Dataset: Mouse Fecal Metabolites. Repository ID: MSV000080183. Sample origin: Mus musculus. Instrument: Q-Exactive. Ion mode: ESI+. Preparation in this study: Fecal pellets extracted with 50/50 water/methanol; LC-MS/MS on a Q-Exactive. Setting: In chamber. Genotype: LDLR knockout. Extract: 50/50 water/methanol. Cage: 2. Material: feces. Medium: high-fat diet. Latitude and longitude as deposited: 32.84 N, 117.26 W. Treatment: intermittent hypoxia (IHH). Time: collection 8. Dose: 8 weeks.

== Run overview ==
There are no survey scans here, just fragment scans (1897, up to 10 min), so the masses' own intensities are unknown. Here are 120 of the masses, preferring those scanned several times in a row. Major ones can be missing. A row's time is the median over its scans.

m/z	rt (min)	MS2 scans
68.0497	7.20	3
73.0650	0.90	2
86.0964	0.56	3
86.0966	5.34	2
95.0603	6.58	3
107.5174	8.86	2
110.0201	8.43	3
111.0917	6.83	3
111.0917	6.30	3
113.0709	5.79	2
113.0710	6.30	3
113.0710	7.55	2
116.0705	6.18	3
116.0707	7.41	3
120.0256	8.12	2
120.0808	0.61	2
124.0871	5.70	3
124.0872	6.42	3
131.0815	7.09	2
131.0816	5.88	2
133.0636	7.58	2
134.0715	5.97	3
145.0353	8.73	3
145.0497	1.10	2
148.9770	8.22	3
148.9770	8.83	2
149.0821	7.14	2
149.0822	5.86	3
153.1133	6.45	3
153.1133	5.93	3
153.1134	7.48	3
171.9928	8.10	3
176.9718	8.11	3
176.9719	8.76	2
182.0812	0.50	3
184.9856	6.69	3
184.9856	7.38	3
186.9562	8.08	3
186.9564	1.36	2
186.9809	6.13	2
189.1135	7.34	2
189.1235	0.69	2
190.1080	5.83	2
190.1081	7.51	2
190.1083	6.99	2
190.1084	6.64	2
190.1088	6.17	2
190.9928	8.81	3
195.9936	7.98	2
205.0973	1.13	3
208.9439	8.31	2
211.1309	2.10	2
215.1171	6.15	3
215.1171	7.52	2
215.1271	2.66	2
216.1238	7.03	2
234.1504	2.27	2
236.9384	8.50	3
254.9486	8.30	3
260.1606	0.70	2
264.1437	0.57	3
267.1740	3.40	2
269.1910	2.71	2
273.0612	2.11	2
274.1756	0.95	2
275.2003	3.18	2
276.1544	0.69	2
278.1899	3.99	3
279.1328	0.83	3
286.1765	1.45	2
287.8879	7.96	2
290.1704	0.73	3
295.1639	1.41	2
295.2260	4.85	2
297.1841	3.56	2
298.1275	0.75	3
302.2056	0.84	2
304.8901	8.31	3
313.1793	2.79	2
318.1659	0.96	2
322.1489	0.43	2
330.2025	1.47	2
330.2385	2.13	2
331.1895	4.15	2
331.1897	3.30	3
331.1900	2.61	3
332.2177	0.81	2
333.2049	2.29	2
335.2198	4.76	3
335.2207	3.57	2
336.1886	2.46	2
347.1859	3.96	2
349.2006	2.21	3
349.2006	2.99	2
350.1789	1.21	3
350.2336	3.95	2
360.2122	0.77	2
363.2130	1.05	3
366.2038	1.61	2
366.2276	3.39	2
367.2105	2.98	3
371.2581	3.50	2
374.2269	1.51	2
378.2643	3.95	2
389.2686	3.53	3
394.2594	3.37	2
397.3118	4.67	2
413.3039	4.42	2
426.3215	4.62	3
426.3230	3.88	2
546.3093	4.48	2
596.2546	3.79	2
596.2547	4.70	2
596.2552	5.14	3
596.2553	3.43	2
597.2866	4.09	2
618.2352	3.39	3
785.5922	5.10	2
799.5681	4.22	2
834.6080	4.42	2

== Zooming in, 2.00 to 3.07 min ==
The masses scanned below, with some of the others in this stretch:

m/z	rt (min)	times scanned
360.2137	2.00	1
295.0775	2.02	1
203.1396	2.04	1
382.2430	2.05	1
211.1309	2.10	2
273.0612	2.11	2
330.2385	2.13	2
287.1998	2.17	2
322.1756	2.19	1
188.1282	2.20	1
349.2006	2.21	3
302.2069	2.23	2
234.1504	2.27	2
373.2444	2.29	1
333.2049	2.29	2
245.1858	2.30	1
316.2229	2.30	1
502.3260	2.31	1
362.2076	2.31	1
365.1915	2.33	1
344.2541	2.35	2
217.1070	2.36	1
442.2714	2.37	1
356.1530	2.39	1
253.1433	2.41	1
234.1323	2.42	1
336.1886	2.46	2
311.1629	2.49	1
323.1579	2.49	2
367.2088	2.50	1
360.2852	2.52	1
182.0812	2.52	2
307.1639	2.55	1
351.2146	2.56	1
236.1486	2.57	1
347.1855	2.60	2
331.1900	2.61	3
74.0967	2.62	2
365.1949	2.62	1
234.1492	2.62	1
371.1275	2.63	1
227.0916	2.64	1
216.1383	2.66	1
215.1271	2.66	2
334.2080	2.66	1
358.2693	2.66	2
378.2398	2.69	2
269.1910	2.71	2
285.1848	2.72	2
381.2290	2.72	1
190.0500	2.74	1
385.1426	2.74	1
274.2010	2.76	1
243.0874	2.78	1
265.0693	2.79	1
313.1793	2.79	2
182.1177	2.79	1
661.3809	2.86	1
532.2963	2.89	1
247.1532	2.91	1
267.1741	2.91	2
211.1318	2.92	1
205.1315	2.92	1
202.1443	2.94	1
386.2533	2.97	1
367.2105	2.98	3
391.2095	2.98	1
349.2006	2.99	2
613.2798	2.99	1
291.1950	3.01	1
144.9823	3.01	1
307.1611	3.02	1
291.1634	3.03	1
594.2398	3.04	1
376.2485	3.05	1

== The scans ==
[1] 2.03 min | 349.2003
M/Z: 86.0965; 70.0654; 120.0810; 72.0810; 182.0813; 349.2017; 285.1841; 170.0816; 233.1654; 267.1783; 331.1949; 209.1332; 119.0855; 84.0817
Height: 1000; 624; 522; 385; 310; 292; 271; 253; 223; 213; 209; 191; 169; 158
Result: Mass differences fit CH2O2 + H2O to 285.1841. Small ions: 120.0810 C8H10N+, 119.0855 C9H11+, 86.0965 C5H12N+, 84.0817 C5H10N+, 72.0810 C4H10N+, 70.0654 C4H8N+. Often a marker: 120.0810 (phenylalanine immonium), 86.0965 (leucine or isoleucine immonium), 84.0817 (lysine or pipecolate immonium); isomers are possible.

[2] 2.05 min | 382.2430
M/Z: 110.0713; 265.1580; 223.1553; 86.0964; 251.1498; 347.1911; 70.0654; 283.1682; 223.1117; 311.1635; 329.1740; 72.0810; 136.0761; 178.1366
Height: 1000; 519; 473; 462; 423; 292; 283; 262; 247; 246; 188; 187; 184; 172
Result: Tentatively CCC(C)C(NC(=O)C(Cc1cnc[nH]1)NC(=O)C(N)CC(C)C)C(=O)O or a related isomer (C18H31N5O4, [M+H]+). (p = 0.50).
Assigned peaks: 283.1682: C17H21N3O+•; 265.1580: C17H19N3+•; 251.1498: C12H19N4O2+; 223.1553: C11H19N4O+; 178.1366: C12H18O+•; 136.0761: C8H10NO+; 110.0713: C5H8N3+; 86.0964: C5H12N+; 72.0810: C4H10N+; 70.0654: C4H8N+

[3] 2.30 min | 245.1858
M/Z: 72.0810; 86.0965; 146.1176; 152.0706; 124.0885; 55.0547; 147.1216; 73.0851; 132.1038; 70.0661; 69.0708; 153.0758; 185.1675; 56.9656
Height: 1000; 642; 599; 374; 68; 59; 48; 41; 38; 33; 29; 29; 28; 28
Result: Ion C12H25N2O3+, likely [M+H]+ of C12H24N2O3; structure open. (p = 0.98).
Assigned peaks: 146.1176: C7H16NO2+ (C5H9NO lost); 86.0965: C5H12N+; 72.0810: C4H10N+; 55.0547: C4H7+

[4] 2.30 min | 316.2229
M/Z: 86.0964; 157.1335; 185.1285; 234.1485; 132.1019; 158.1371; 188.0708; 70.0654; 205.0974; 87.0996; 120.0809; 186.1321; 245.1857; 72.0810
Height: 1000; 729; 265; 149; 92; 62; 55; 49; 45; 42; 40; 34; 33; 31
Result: Ion C15H30N3O4+, likely [M+H]+ of C15H29N3O4; structure open. (p = 0.98).
Assigned peaks: 234.1485: C14H20NO2+; 185.1285: C9H17N2O2+; 157.1335: C8H17N2O+; 132.1019: C6H14NO2+; 86.0964: C5H12N+; 70.0654: C4H8N+
Ranked candidates for C15H29N3O4 [M+H]+: Ala-Ile-Ile, CCC(C)C(NC(=O)C(NC(=O)C(C)N)C(C)CC)C(=O)O (0.08); Ala-Ile-Leu, CCC(C)C(NC(=O)C(C)N)C(=O)NC(CC(C)C)C(=O)O (0.06); Ala-Leu-Ile, CCC(C)C(NC(=O)C(CC(C)C)NC(=O)C(C)N)C(=O)O (0.05); Ala-Leu-Leu, CC(C)CC(NC(=O)C(CC(C)C)NC(=O)C(C)N)C(=O)O (0.03); none of these (0.78)

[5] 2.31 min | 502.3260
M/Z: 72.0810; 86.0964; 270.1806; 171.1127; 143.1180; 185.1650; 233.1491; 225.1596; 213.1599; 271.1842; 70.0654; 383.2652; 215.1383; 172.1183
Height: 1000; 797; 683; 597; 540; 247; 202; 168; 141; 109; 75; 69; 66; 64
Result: Ion C23H44N5O7+, likely [M+H]+ of C23H43N5O7; structure open. (p = 0.99).
Assigned peaks: 383.2652: C19H35N4O4+; 270.1806: C13H24N3O3+; 233.1491: C10H21N2O4+; 225.1596: C12H21N2O2+; 215.1383: C10H19N2O3+; 213.1599: C11H21N2O2+; 185.1650: C10H21N2O+; 171.1127: C8H15N2O2+; 143.1180: C7H15N2O+; 86.0964: C5H12N+; 72.0810: C4H10N+; 70.0654: C4H8N+

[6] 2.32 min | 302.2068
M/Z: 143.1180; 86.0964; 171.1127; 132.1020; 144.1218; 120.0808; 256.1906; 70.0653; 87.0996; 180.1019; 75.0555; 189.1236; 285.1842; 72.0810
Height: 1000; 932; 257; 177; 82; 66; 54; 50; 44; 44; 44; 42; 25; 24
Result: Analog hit: Gly-Ile | CCC(C)C(NC(=O)CN)C(=O)O | [M+H]+ | delta +113.0841 | +C6H11NO. Formula C14H27N3O4, [M+H]+. Probably a leucine or isoleucine residue added; the site is not known. The link is tentative.
Assigned peaks: 189.1236: C8H17N2O3+; 171.1127: C8H15N2O2+; 143.1180: C7H15N2O+; 132.1020: C6H14NO2+; 120.0808: C8H10N+; 86.0964: C5H12N+; 75.0555: C2H7N2O+; 72.0810: C4H10N+; 70.0653: C4H8N+

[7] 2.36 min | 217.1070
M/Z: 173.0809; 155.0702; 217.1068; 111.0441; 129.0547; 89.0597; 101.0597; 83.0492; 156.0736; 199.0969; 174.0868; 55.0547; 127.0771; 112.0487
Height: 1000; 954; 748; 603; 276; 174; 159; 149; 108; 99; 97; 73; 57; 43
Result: The ion is C10H17O5+. (p = 0.99).
Assigned peaks: 217.1068: precursor; 199.0969: C10H15O4+ (H2O lost); 173.0809: C8H13O4+ (C2H4O lost); 155.0702: C8H11O3+ (C2H6O2 lost); 129.0547: C6H9O3+ (C4H8O2 lost); 111.0441: C6H7O2+; 101.0597: C5H9O2+; 89.0597: C4H9O2+; 83.0492: C5H7O+; 55.0547: C4H7+

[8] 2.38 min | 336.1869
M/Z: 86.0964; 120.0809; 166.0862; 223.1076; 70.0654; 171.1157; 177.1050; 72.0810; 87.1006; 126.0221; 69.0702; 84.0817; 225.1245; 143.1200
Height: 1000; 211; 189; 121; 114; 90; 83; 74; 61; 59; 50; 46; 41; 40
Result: Small ions: 120.0809 C8H10N+, 86.0964 C5H12N+, 72.0810 C4H10N+, 70.0654 C4H8N+, 69.0702 C5H9+. Often a marker: 120.0809 (phenylalanine immonium), 86.0964 (leucine or isoleucine immonium); isomers are possible.

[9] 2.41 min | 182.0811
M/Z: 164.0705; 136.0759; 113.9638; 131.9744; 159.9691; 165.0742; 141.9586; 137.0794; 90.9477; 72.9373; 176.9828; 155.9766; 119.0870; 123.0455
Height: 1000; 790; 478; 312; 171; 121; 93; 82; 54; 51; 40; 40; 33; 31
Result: Ion C9H12NO3+, likely [M+H]+ of C9H11NO3; structure open. (p = 0.90).
Assigned peaks: 164.0705: C9H10NO2+ (H2O lost); 136.0759: C8H10NO+ (CH2O2 lost)

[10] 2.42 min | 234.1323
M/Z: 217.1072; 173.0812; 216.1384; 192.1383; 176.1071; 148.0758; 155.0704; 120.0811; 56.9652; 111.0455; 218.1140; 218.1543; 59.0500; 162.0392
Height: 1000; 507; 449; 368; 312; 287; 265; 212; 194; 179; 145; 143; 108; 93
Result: The ion is C10H20NO5+. (p = 1.00).
Assigned peaks: 217.1072: C10H17O5+ (NH3 lost); 173.0812: C8H13O4+ (C2H7NO lost); 162.0392: C5H8NO5+ (C5H12 lost); 155.0704: C8H11O3+; 59.0500: C3H7O+

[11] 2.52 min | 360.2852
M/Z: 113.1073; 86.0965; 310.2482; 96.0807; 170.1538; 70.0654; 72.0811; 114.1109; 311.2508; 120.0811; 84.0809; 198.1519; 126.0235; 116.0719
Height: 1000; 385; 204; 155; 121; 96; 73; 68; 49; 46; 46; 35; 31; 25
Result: Small ions: 113.1073 C6H13N2+, 96.0807 C6H10N+, 86.0965 C5H12N+, 72.0811 C4H10N+, 70.0654 C4H8N+. Often a marker: 86.0965 (leucine or isoleucine immonium); isomers are possible. Tentative formulas, best first: C18H38N3O4+, score 0.36.

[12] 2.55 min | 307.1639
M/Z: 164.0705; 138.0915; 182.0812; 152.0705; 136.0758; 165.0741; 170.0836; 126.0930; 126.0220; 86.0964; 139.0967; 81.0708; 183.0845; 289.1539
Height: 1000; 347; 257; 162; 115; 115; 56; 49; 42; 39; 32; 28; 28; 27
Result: The ion is C16H23N2O4+. (p = 0.99).
Assigned peaks: 182.0812: C9H12NO3+; 164.0705: C9H10NO2+; 152.0705: C8H10NO2+; 138.0915: C8H12NO+; 136.0758: C8H10NO+

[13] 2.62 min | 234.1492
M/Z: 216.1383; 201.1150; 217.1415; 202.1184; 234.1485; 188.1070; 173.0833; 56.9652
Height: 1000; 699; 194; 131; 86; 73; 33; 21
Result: The ion is C14H20NO2+. (p = 1.00).
Assigned peaks: 234.1485: precursor; 216.1383: C14H18NO+ (H2O lost); 201.1150: C13H15NO+•; 188.1070: C12H14NO+ (C2H6O lost)

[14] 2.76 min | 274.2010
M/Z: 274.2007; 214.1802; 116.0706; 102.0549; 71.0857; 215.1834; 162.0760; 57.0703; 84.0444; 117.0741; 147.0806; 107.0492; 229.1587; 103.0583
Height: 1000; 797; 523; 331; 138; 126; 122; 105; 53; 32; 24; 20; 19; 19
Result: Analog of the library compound (CCCCCCCCNC(CC(=O)O)C(=O)O); mass difference +28.0313, +C2H4. So [M+H]+ of C14H27NO4. Treat the relationship as a lead only.
Assigned peaks: 274.2007: precursor; 214.1802: C12H24NO2+ (C2H4O2 lost); 162.0760: C6H12NO4+; 116.0706: C5H10NO2+; 102.0549: C4H8NO2+; 84.0444: C4H6NO+; 71.0857: C5H11+; 57.0703: C4H9+

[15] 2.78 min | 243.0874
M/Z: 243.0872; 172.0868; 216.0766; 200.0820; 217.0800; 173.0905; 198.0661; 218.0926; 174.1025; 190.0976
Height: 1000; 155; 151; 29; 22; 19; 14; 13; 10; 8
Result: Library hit: lumichrome; C12H10N4O2; [M+H]+; Cc1cc2nc3nc(O)nc(O)c3nc2cc1C.
Assigned peaks: 243.0872: precursor; 216.0766: C11H10N3O2+ (HCN lost); 200.0820: C11H10N3O+ (HNCO lost); 198.0661: C11H8N3O+ (CH3NO lost); 172.0868: C10H10N3+ (C2HNO2 lost)

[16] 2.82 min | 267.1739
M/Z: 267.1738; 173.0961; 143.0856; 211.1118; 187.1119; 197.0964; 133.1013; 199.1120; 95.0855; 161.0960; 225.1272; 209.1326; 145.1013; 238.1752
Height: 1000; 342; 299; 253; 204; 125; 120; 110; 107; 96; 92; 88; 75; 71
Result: The ion is C19H23O+. (p = 0.99).
Assigned peaks: 267.1738: precursor; 225.1272: C16H17O+ (C3H6 lost); 211.1118: C15H15O+ (C4H8 lost); 209.1326: C16H17+ (C3H6O lost); 199.1120: C14H15O+ (C5H8 lost); 197.0964: C14H13O+ (C5H10 lost); 187.1119: C13H15O+ (C6H8 lost); 173.0961: C12H13O+ (C7H10 lost); 161.0960: C11H13O+; 145.1013: C11H13+; 143.0856: C11H11+; 133.1013: C10H13+; 95.0855: C7H11+

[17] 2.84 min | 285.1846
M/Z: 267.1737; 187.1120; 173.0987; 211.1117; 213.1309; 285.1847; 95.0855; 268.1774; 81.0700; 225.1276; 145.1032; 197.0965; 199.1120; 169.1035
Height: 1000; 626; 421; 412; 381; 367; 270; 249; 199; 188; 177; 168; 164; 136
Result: The ion is C19H25O2+. (p = 1.00).
Assigned peaks: 285.1847: precursor; 267.1737: C19H23O+ (H2O lost); 225.1276: C16H17O+ (C3H8O lost); 211.1117: C15H15O+ (C4H10O lost); 199.1120: C14H15O+ (C5H10O lost); 197.0965: C14H13O+ (C5H12O lost); 187.1120: C13H15O+ (C6H10O lost); 95.0855: C7H11+; 81.0700: C6H9+
Ranked candidates for C19H24O2 [M+H]+: Methyltrienolone, CC1(O)CCC2C3CCC4=CC(=O)CCC4=C3C=CC21C (0.08); CC12CCC(=O)C=C1C=CC1=C2CCC2(C)C(O)CCC12 (0.07); none of these (0.85)

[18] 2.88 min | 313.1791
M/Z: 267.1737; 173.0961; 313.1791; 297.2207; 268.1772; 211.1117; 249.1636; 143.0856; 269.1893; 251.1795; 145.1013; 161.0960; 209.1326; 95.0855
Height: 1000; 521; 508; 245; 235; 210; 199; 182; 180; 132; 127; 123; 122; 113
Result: The ion is C20H25O3+. (p = 1.00).
Assigned peaks: 313.1791: precursor; 269.1893: C19H25O+ (CO2 lost); 267.1737: C19H23O+ (CH2O2 lost); 251.1795: C19H23+ (CH2O3 lost); 249.1636: C19H21+ (CH2O2 + H2O lost); 211.1117: C15H15O+; 209.1326: C16H17+; 173.0961: C12H13O+; 161.0960: C11H13O+; 145.1013: C11H13+; 143.0856: C11H11+; 95.0855: C7H11+

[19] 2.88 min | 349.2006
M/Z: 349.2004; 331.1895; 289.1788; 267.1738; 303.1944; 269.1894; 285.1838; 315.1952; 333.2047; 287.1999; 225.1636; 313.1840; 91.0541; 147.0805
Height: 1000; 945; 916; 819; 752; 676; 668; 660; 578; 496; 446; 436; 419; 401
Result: The ion is C20H29O5+. (p = 1.00).
Assigned peaks: 349.2004: precursor; 331.1895: C20H27O4+ (H2O lost); 303.1944: C19H27O3+ (CH2O2 lost); 289.1788: C18H25O3+ (C2H4O2 lost); 287.1999: C19H27O2+ (CH2O3 lost); 285.1838: C19H25O2+ (CH2O2 + H2O lost); 269.1894: C19H25O+ (CH4O4 lost); 267.1738: C19H23O+; 225.1636: C17H21+; 147.0805: C10H11O+; 91.0541: C7H7+

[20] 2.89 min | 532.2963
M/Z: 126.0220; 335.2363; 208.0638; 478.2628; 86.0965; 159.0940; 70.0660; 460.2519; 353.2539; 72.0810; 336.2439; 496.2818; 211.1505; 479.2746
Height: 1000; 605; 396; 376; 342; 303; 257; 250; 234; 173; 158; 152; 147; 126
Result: Ion C26H46NO8S+, likely [M+H]+ of C26H45NO8S; structure open. (p = 0.93).
Assigned peaks: 478.2628: C26H40NO5S+ (3 H2O lost); 460.2519: C26H38NO4S+; 353.2539: C17H37O7+; 336.2439: C24H32O+•; 335.2363: C24H31O+; 211.1505: C13H23S+; 208.0638: C7H14NO4S+; 126.0220: C2H8NO3S+; 86.0965: C5H12N+; 72.0810: C4H10N+; 70.0660: C4H8N+
Ranked candidates for C26H45NO8S [M+H]+: CC(CCC(=O)NCCS(=O)(=O)O)C1CCC2(O)C3C(O)CC4CC(O)CC(O)C4(C)C3CCC12C (0.04); CC(CCC(=O)NCCS(=O)(=O)O)C1CCC2C3C(O)C(O)C4CC(O)CCC4(C)C3CC(O)C12C (in silico) (0.03); CC(CCC(=O)NCCS(=O)(=O)O)C1C(O)CC2C3C(O)C(O)C4CC(O)CCC4(C)C3CCC21C (in silico) (0.03); none of these (0.90)

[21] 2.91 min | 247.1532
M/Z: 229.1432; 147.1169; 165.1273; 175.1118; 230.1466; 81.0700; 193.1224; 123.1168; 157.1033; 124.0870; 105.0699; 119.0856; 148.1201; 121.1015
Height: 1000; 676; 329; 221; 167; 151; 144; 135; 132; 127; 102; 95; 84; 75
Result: Ion C12H23O5+, likely [M+H]+ of C12H22O5; structure open. (p = 0.99).
Assigned peaks: 229.1432: C12H21O4+ (H2O lost); 193.1224: C12H17O2+ (3 H2O lost); 175.1118: C12H15O+; 165.1273: C11H17O+; 147.1169: C11H15+; 123.1168: C9H15+; 121.1015: C9H13+; 119.0856: C9H11+; 105.0699: C8H9+; 81.0700: C6H9+
Ranked candidates for C12H22O5 [M+H]+: 3-hydroxydodecanedioic acid, O=C(O)CCCCCCCCC(O)CC(=O)O (0.43); 6-hydroxydodecanedioic acid, O=C(O)CCCCCC(O)CCCCC(=O)O (0.08); 5-hydroxydodecanedioic acid, O=C(O)CCCCCCC(O)CCCC(=O)O (0.05); none of these (0.44)

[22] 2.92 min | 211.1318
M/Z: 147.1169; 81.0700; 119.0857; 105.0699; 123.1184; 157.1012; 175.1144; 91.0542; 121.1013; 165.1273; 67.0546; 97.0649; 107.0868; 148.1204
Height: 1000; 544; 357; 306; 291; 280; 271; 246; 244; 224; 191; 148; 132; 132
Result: Elutes with scan 21, and together they fit one molecule, C12H22O5, as [M+H]+ there and [M+H-2H2O]+ here. So this ion is probably C12H19O3+.
Assigned peaks: 165.1273: C11H17O+ (CH2O2 lost); 157.1012: C12H13+ (3 H2O lost); 147.1169: C11H15+ (CH2O2 + H2O lost); 121.1013: C9H13+ (C3H6O3 lost); 119.0857: C9H11+ (C3H8O3 lost); 107.0868: C8H11+; 105.0699: C8H9+; 97.0649: C6H9O+; 91.0542: C7H7+; 81.0700: C6H9+; 67.0546: C5H7+

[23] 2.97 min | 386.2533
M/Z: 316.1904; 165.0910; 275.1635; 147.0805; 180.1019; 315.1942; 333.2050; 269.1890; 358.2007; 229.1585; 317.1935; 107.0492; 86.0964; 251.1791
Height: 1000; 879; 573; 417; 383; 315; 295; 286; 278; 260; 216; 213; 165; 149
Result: Best ion formula, uncertain: C20H36NO6+. (p = 0.68).
Assigned peaks: 333.2050: C20H29O4+ (2 H2O + NH3 lost); 316.1904: C19H26NO3+; 315.1942: C20H27O3+; 275.1635: C17H23O3+; 269.1890: C19H25O+; 251.1791: C19H23+; 180.1019: C10H14NO2+; 165.0910: C10H13O2+; 147.0805: C10H11O+; 107.0492: C7H7O+

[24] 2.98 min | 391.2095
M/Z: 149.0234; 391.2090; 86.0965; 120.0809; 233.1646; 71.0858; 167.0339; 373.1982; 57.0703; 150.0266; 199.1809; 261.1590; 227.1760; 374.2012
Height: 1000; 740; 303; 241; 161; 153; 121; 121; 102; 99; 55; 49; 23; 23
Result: Mass differences fit H2O to 373.1982. Small ions: 120.0809 C8H10N+, 86.0965 C5H12N+, 71.0858 C5H11+, 57.0703 C4H9+. Often a marker: 120.0809 (phenylalanine immonium), 86.0965 (leucine or isoleucine immonium); isomers are possible.

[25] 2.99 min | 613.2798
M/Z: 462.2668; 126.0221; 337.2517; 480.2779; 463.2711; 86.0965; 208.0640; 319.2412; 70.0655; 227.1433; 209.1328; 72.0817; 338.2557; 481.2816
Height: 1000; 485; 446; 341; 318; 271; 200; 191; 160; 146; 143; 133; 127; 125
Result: Best ion formula, uncertain: C26H49N2O10S2+. (p = 0.56).
Assigned peaks: 462.2668: C22H40NO9+; 227.1433: C16H19O+; 208.0640: C7H14NO4S+; 126.0221: C2H8NO3S+; 86.0965: C5H12N+; 72.0817: C4H10N+; 70.0655: C4H8N+
Ranked candidates for C26H45NO10S2 [M+NH4]+: 3-Sulfocholyltaurine, CC(CCC(=O)NCCS(=O)(=O)O)C1CCC2C3C(O)CC4CC(OS(=O)(=O)O)CCC4(C)C3CC(O)C12C (0.12); none of these (0.88)

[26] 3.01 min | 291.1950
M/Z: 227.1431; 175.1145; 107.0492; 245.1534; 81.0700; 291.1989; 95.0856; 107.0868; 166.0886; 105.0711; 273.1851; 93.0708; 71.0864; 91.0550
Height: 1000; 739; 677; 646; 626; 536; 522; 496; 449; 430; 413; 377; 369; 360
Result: Mass differences fit H2O to 273.1851, C2H6O to 245.1534. Small ions: 105.0711 C8H9+, 95.0856 C7H11+, 93.0708 C7H9+, 91.0550 C7H7+, 81.0700 C6H9+, 71.0864 C5H11+. Often a marker: 91.0550 (benzyl or tropylium); isomers are possible.

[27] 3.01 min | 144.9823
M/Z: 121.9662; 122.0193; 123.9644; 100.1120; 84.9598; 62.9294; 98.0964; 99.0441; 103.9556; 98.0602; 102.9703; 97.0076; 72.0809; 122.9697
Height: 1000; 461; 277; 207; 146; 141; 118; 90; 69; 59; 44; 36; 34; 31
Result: Reads as inorganic or metal-containing ion. (p = 0.80)

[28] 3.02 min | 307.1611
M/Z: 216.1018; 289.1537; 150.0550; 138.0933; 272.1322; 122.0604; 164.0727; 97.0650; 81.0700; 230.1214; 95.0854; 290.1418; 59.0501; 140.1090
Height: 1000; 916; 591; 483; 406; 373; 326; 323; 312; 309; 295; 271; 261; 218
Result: Small ions: 95.0854 C7H11+, 81.0700 C6H9+, 59.0501 C3H7O+.

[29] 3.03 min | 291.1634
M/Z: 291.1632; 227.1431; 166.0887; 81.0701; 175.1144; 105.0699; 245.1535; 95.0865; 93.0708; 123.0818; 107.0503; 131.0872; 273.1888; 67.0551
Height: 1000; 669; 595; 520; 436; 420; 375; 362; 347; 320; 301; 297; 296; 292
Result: Small ions: 105.0699 C8H9+, 95.0865 C7H11+, 93.0708 C7H9+, 81.0701 C6H9+, 67.0551 C5H7+.

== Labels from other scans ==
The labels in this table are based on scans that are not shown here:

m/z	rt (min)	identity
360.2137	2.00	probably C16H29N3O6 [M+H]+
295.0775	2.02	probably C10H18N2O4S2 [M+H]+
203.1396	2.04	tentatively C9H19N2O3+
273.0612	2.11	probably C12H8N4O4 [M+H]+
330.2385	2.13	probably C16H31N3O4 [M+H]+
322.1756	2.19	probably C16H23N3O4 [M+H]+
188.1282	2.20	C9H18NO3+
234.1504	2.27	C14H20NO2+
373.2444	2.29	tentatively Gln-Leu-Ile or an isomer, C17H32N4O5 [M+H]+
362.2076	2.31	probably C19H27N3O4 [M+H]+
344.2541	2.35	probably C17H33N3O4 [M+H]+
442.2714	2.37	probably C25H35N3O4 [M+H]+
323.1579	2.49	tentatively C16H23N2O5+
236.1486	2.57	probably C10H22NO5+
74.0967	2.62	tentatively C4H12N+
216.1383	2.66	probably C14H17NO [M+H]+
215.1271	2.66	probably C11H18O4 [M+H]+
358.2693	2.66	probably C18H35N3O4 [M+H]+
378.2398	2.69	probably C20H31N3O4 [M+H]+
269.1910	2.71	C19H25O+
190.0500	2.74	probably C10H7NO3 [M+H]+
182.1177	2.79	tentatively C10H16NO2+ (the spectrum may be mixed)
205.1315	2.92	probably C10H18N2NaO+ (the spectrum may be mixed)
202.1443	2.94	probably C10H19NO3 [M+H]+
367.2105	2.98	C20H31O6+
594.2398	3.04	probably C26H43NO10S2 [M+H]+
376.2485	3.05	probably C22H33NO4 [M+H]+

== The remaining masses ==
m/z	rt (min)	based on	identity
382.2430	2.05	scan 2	tentatively CCC(C)C(NC(=O)C(Cc1cnc[nH]1)NC(=O)C(N)CC(C)C)C(=O)O or an isomer, C18H31N5O4 [M+H]+
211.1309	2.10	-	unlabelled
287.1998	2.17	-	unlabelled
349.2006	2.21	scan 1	unlabelled
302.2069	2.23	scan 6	probably C14H27N3O4 [M+H]+
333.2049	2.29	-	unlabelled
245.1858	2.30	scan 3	probably C12H24N2O3 [M+H]+
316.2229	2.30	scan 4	probably C15H29N3O4 [M+H]+
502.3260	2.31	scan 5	probably C23H43N5O7 [M+H]+
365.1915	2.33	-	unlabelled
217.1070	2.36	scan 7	C10H17O5+
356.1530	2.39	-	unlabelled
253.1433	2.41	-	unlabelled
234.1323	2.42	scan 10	C10H20NO5+
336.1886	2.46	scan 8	unlabelled
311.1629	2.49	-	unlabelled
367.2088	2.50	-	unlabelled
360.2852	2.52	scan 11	unlabelled
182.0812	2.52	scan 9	probably C9H11NO3 [M+H]+
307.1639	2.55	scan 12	C16H23N2O4+
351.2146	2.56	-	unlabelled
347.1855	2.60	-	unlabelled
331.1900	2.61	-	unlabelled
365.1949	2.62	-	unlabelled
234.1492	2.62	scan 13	C14H20NO2+
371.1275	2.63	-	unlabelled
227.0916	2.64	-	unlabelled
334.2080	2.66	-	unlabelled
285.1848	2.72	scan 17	C19H25O2+
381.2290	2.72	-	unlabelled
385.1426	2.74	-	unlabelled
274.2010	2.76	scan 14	probably C14H27NO4 [M+H]+
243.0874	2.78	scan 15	putatively lumichrome, C12H10N4O2 [M+H]+
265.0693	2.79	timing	probably [M+Na]+ of the molecule that gives 243.0874 (putatively lumichrome)
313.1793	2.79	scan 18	C20H25O3+
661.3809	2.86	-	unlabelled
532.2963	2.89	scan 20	probably C26H45NO8S [M+H]+
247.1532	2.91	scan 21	probably C12H22O5 [M+H]+
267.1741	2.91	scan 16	C19H23O+
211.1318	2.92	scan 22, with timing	probably [M+H-2H2O]+ of the molecule that gives 247.1532 (C12H22O5)
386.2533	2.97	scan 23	tentatively C20H36NO6+
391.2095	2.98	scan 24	unlabelled
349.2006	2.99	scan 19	C20H29O5+
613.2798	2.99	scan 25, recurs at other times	tentatively C26H49N2O10S2+ (perhaps background, or a peak's tail)
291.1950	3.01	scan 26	unlabelled
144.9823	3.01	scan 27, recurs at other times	probably an inorganic or metal-containing ion (perhaps background, or a peak's tail)
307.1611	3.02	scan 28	unlabelled
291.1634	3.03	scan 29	unlabelled

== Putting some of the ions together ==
- At 2.78 min, 2 masses probably come from one molecule, putatively lumichrome (C12H10N4O2): 243.0874 [M+H]+ and 265.0693 [M+Na]+.
- At 2.91 min, 2 masses probably come from one molecule, C12H22O5: 247.1532 [M+H]+ and 211.1318 [M+H-2H2O]+.